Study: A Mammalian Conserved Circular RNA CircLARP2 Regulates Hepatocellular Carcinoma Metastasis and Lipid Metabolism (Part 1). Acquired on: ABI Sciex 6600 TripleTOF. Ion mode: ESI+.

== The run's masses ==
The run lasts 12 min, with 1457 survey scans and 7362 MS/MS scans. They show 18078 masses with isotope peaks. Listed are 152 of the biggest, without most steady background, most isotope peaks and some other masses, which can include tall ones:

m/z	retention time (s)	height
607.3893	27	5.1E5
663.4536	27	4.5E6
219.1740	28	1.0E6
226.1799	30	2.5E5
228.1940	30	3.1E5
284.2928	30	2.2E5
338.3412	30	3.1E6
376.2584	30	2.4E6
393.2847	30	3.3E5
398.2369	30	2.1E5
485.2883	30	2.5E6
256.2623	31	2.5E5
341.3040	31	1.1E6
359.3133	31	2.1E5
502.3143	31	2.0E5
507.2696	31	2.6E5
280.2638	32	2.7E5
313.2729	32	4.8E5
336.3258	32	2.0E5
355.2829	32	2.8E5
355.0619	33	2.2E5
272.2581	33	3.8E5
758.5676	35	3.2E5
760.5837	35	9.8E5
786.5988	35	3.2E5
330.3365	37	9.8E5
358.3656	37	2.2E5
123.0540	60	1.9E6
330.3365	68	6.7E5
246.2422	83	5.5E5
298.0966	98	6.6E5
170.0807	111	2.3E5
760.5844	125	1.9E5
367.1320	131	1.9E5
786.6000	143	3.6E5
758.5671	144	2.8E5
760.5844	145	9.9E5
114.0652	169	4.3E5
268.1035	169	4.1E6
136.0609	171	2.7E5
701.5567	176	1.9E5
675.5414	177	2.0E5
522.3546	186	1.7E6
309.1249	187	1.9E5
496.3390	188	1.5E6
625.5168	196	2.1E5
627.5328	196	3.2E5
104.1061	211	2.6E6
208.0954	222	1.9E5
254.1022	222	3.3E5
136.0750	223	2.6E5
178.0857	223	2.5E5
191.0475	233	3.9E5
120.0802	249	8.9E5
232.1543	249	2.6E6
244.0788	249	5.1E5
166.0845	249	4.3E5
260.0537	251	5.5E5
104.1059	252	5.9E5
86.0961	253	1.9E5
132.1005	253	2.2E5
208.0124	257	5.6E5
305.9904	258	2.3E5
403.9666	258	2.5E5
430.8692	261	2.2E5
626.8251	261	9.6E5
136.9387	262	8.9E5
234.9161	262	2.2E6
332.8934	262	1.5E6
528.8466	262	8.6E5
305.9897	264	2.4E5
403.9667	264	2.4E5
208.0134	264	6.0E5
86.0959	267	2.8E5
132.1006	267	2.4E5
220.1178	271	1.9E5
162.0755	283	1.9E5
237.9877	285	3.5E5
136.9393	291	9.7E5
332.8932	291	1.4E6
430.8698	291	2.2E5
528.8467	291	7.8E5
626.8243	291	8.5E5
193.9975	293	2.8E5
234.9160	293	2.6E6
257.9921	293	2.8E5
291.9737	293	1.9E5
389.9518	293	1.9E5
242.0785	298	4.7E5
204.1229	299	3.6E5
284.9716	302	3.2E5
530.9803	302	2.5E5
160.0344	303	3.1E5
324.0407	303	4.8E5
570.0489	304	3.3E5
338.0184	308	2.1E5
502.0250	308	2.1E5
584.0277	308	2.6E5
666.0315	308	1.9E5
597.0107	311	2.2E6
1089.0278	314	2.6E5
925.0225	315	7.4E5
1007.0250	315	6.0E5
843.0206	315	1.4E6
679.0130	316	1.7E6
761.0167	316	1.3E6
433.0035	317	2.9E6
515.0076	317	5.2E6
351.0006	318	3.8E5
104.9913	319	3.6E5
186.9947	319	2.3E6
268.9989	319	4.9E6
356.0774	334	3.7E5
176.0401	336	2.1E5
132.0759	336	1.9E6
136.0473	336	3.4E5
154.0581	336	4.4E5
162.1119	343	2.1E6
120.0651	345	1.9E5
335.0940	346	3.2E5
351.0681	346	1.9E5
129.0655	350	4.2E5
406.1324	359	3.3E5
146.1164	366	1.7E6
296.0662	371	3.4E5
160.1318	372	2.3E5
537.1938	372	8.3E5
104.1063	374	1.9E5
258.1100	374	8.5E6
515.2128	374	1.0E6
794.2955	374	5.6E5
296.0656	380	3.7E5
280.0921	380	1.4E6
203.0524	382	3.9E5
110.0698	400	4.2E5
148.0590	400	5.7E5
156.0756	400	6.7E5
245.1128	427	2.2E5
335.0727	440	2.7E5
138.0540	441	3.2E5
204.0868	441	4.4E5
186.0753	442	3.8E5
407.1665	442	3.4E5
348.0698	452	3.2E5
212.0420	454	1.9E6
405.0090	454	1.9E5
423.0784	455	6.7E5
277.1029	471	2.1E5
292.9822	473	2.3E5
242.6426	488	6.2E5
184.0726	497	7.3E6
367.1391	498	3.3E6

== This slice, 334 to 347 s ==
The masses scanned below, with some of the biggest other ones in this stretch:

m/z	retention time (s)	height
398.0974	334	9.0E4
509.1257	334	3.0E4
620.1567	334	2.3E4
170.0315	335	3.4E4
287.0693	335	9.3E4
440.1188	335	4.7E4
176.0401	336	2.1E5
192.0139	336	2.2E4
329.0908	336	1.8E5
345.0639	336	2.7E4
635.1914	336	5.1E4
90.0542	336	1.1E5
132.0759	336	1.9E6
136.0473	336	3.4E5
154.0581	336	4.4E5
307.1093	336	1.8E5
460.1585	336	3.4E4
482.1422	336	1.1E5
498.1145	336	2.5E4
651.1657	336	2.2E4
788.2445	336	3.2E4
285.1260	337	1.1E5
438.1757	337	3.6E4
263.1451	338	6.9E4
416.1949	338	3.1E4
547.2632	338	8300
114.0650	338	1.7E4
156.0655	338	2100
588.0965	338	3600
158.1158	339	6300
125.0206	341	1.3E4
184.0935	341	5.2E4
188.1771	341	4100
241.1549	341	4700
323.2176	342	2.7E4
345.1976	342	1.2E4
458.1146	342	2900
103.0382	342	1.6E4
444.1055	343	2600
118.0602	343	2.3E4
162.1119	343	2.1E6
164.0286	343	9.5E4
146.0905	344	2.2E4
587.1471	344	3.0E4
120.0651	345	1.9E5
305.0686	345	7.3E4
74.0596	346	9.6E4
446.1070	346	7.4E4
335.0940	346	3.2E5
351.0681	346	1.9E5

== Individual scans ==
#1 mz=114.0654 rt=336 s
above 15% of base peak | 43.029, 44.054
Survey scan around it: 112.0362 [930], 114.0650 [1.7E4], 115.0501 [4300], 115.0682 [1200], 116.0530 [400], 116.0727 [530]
Tentative composition C4H8N3O+. A better scan would help confirm this. Much of the strong signal is not assigned to this ion.

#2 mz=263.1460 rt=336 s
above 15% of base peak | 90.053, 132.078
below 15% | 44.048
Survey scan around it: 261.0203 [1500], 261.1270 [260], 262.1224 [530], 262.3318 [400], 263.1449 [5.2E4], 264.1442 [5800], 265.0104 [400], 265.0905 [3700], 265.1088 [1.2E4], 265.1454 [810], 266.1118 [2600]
The ion is C8H19N6O4+. Confidence 0.99.
Fragment ions:
44.048: C2H6N+

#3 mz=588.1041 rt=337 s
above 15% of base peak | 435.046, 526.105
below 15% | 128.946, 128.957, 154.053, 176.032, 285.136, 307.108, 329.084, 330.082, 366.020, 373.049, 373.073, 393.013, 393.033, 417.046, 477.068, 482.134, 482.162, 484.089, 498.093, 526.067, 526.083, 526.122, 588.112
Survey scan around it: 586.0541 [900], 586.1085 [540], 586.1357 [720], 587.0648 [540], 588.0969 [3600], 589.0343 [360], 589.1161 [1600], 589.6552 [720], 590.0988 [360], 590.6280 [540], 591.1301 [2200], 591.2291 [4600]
Ranked ion formulas (unconfirmed): C20H30NO15S2+ 0.35. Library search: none.

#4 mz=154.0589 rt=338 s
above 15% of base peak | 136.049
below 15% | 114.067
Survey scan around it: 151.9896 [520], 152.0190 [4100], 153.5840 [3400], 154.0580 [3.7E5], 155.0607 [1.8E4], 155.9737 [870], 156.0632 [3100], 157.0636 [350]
Likely Creatine, CN(CC(=O)O)C(=N)N (C4H9N3O2, [M+Na]+). Confidence 0.73. Class: Carboxylic acids and derivatives. A better scan would help confirm this.
Possible structures for C4H9N3O2 [M+Na]+ (probability):
0.73 Creatine, CN(CC(=O)O)C(=N)N
0.04 2-carbamimidamidopropanoic acid, CC(NC(=N)N)C(=O)O
0.23 not listed
Fragment ions:
136.049: C4H7N3NaO+ loss of H2O
114.067: C4H8N3O+ loss of HNaO

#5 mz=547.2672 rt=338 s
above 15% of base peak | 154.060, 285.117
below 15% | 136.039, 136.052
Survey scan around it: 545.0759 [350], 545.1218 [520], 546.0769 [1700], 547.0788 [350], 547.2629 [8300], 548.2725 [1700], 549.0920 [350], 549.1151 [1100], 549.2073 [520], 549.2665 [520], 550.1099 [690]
Ranked ion formulas (unconfirmed): C29H40KN4O4+ 0.60. Top candidate: [M+K]+ of C29H40N4O4. Assuming C29H40KN4O4+: assigned product ions: 154.060 C6H8N3O2+, 136.052 C6H11KN+, 136.039 C7H6NO2+. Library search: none.

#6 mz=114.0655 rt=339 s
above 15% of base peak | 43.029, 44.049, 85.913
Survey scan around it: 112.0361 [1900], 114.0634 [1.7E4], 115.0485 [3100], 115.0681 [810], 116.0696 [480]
Tentative composition C4H8N3O+. Confidence 0.77.
Possible structures for C4H7N3O [M+H]+ (probability):
0.34 Creatinine, CN1CC(=O)NC1=N
0.66 not listed
Fragment ions:
44.049: C2H6N+ loss of C2H2N2O

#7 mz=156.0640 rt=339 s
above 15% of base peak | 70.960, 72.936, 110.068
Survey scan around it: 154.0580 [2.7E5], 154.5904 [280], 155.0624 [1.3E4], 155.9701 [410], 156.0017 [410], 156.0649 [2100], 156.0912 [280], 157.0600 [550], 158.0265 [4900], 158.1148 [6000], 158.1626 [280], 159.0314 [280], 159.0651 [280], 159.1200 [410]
The ion is C5H11NNaO3+. Another ion of the same compound would help confirm this. Much of the strong signal is not assigned to this ion.

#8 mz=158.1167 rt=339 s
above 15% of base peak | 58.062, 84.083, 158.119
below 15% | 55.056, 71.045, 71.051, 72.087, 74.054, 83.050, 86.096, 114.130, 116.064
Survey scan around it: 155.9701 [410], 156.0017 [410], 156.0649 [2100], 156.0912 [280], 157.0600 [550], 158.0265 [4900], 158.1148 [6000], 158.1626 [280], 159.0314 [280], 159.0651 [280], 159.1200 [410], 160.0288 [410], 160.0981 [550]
The ion is C8H16NO2+. A better scan would help confirm this.

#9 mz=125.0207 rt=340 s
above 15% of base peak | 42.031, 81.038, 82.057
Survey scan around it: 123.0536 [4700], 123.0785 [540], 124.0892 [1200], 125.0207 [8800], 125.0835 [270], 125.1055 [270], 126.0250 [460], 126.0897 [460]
The ion is C4H6NaO3+. Another ion of the same compound would help confirm this. Much of the strong signal is not assigned to this ion.

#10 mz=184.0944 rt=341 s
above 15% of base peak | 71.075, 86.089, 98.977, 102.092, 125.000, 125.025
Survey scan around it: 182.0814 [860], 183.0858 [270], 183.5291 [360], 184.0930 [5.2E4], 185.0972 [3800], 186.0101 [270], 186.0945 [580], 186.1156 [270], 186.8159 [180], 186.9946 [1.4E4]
The ion is C7H15NNaO3+. Another ion of the same compound would help confirm this. Much of the strong signal is not assigned to this ion.

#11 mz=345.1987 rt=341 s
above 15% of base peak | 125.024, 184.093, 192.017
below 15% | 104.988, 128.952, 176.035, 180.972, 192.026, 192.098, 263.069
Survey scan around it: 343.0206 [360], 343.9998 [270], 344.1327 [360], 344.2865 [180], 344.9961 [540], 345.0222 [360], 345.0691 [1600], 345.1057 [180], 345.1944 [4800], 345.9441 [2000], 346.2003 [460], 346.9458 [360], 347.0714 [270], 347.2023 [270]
Appears at about the same time as scan 10, and the two masses fit one molecule, C7H15NO3, as [M+Na]+ there and [2M+Na]+ here. The ion is then C14H30N2NaO6+.
Fragment ions:
184.093: C7H15NNaO3+
125.024: C6H5O3+

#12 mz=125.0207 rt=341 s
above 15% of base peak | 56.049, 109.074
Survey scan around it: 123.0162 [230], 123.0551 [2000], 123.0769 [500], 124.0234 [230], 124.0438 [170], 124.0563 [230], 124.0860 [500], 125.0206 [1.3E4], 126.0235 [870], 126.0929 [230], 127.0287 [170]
The ion is C4H6NaO3+. Another ion of the same compound would help confirm this. Much of the strong signal is not assigned to this ion.

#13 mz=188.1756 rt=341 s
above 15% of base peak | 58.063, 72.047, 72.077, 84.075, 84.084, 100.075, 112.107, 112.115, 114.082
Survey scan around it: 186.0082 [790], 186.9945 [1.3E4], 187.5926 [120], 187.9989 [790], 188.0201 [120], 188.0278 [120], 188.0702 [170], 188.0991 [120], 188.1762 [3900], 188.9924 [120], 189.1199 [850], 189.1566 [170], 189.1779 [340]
The ion is C9H22N3O+. A better scan would help confirm this. Much of the strong signal is not assigned to this ion.

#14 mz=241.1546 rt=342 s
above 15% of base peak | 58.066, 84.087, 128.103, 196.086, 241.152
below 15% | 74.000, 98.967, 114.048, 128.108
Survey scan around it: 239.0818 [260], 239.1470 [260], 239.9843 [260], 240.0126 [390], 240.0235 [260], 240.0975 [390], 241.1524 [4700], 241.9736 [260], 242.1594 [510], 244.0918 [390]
The ion is C12H21N2O3+. Confidence 0.98. Class: Carboxylic acids and derivatives. A better scan would help confirm this.
Possible structures for C12H21N2O3 [M]+ (probability):
0.29 N,N-dimethyl-prolyl-proline, C[N+]1(C)CCCC1C(=O)N1CCCC1C(=O)O
0.71 not listed
Fragment ions:
241.152: C12H21N2O3+ precursor
128.108: C7H14NO+
58.066: C3H8N+

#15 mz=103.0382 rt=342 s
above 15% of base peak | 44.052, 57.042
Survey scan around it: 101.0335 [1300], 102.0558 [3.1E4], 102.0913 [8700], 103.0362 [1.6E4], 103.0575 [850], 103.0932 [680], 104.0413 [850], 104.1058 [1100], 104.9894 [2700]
The ion is C4H7O3+. May be an in-source fragment. Much of the strong signal is not assigned to this ion.

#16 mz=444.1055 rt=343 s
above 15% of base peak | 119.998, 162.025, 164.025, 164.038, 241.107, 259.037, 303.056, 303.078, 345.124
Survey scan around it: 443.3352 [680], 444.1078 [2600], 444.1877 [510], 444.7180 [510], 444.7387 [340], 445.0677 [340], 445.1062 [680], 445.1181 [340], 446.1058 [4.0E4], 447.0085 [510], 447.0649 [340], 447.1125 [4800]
Mass differences fit C12H20O10 to 119.998. Formula: undetermined. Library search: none.

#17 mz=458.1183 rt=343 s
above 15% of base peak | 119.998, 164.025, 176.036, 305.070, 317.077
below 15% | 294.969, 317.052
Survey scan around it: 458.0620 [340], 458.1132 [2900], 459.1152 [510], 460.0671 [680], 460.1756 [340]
Formula: undetermined. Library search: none.

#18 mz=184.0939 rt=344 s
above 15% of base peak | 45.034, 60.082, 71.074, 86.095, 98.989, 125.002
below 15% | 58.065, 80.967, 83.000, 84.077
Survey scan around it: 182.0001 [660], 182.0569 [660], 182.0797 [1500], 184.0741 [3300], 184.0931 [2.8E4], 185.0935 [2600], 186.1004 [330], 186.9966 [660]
The ion is C7H15NNaO3+. Another ion of the same compound would help confirm this.

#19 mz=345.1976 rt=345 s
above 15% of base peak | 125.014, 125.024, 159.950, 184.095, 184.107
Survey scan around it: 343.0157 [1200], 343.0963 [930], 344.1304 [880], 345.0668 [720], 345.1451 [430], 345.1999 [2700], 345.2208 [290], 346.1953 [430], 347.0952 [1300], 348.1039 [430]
Appears at about the same time as scan 10, and the two masses fit one molecule, C7H15NO3, as [M+Na]+ there and [2M+Na]+ here. The ion is then C14H30N2NaO6+.
Fragment ions:
125.024: C6H5O3+

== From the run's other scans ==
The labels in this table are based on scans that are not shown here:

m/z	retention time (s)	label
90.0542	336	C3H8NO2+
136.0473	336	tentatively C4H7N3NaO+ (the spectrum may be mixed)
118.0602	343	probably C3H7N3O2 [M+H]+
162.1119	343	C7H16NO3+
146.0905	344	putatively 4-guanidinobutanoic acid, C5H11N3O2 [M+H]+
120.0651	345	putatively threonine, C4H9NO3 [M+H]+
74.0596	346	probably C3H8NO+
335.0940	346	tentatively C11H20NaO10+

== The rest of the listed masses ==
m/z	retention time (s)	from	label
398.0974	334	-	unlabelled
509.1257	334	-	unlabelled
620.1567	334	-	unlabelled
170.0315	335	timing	probably [M+K]+ of the molecule that gives 154.0581 (likely Creatine)
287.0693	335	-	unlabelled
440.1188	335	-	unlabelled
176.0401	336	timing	probably [M+2Na-H]+ of the molecule that gives 154.0581 (likely Creatine)
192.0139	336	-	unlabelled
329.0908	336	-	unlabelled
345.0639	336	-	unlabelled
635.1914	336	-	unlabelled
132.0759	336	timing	probably [M+H]+ of the molecule that gives 154.0581 (likely Creatine)
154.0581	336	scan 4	likely Creatine, C4H9N3O2 [M+Na]+
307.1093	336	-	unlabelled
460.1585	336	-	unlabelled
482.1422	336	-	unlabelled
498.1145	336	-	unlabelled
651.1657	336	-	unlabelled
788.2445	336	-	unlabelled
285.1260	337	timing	probably [2M+Na]+ of the molecule that gives 154.0581 (likely Creatine)
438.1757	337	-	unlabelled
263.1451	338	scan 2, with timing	probably [2M+H]+ of the molecule that gives 154.0581 (likely Creatine)
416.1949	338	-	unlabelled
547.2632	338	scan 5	unlabelled
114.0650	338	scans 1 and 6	tentatively C4H8N3O+ (the spectrum may be mixed)
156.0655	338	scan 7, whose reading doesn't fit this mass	unlabelled
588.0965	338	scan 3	unlabelled
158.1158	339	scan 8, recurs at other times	probably C8H16NO2+ (perhaps background, or a peak's tail)
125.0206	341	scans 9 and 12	probably C4H6NaO3+ (the spectrum may be mixed)
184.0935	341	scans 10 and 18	probably C7H15NNaO3+ (the spectrum may be mixed), which with 323.2176 and 345.1976 fits [M+Na]+ of C7H15NO3
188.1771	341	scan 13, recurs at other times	probably C9H22N3O+ (the spectrum may be mixed) (perhaps background, or a peak's tail)
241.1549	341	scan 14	probably C12H21N2O3+
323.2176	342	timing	probably [2M+H]+ of the molecule that gives 184.0935 (C7H15NO3)
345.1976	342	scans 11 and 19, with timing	probably [2M+Na]+ of the molecule that gives 184.0935 (C7H15NO3)
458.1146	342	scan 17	unlabelled
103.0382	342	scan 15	probably C4H7O3+ (the spectrum may be mixed)
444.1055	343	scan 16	unlabelled
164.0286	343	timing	probably [M+2Na-H]+ of the molecule that gives 120.0651 (putatively threonine)
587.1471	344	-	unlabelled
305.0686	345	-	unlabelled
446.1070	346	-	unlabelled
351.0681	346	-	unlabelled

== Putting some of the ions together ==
- At 336 s, 6 masses probably come from one molecule, likely Creatine (C4H9N3O2): 154.0581 [M+Na]+, 132.0759 [M+H]+, 170.0315 [M+K]+, 176.0401 [M+2Na-H]+, 263.1451 [2M+H]+ and 285.1260 [2M+Na]+.
- At 341 s, 3 masses probably come from one molecule, C7H15NO3: 184.0935 [M+Na]+, 323.2176 [2M+H]+ and 345.1976 [2M+Na]+.
- At 345 s, 2 masses probably come from one molecule, putatively threonine (C4H9NO3): 120.0651 [M+H]+ and 164.0286 [M+2Na-H]+.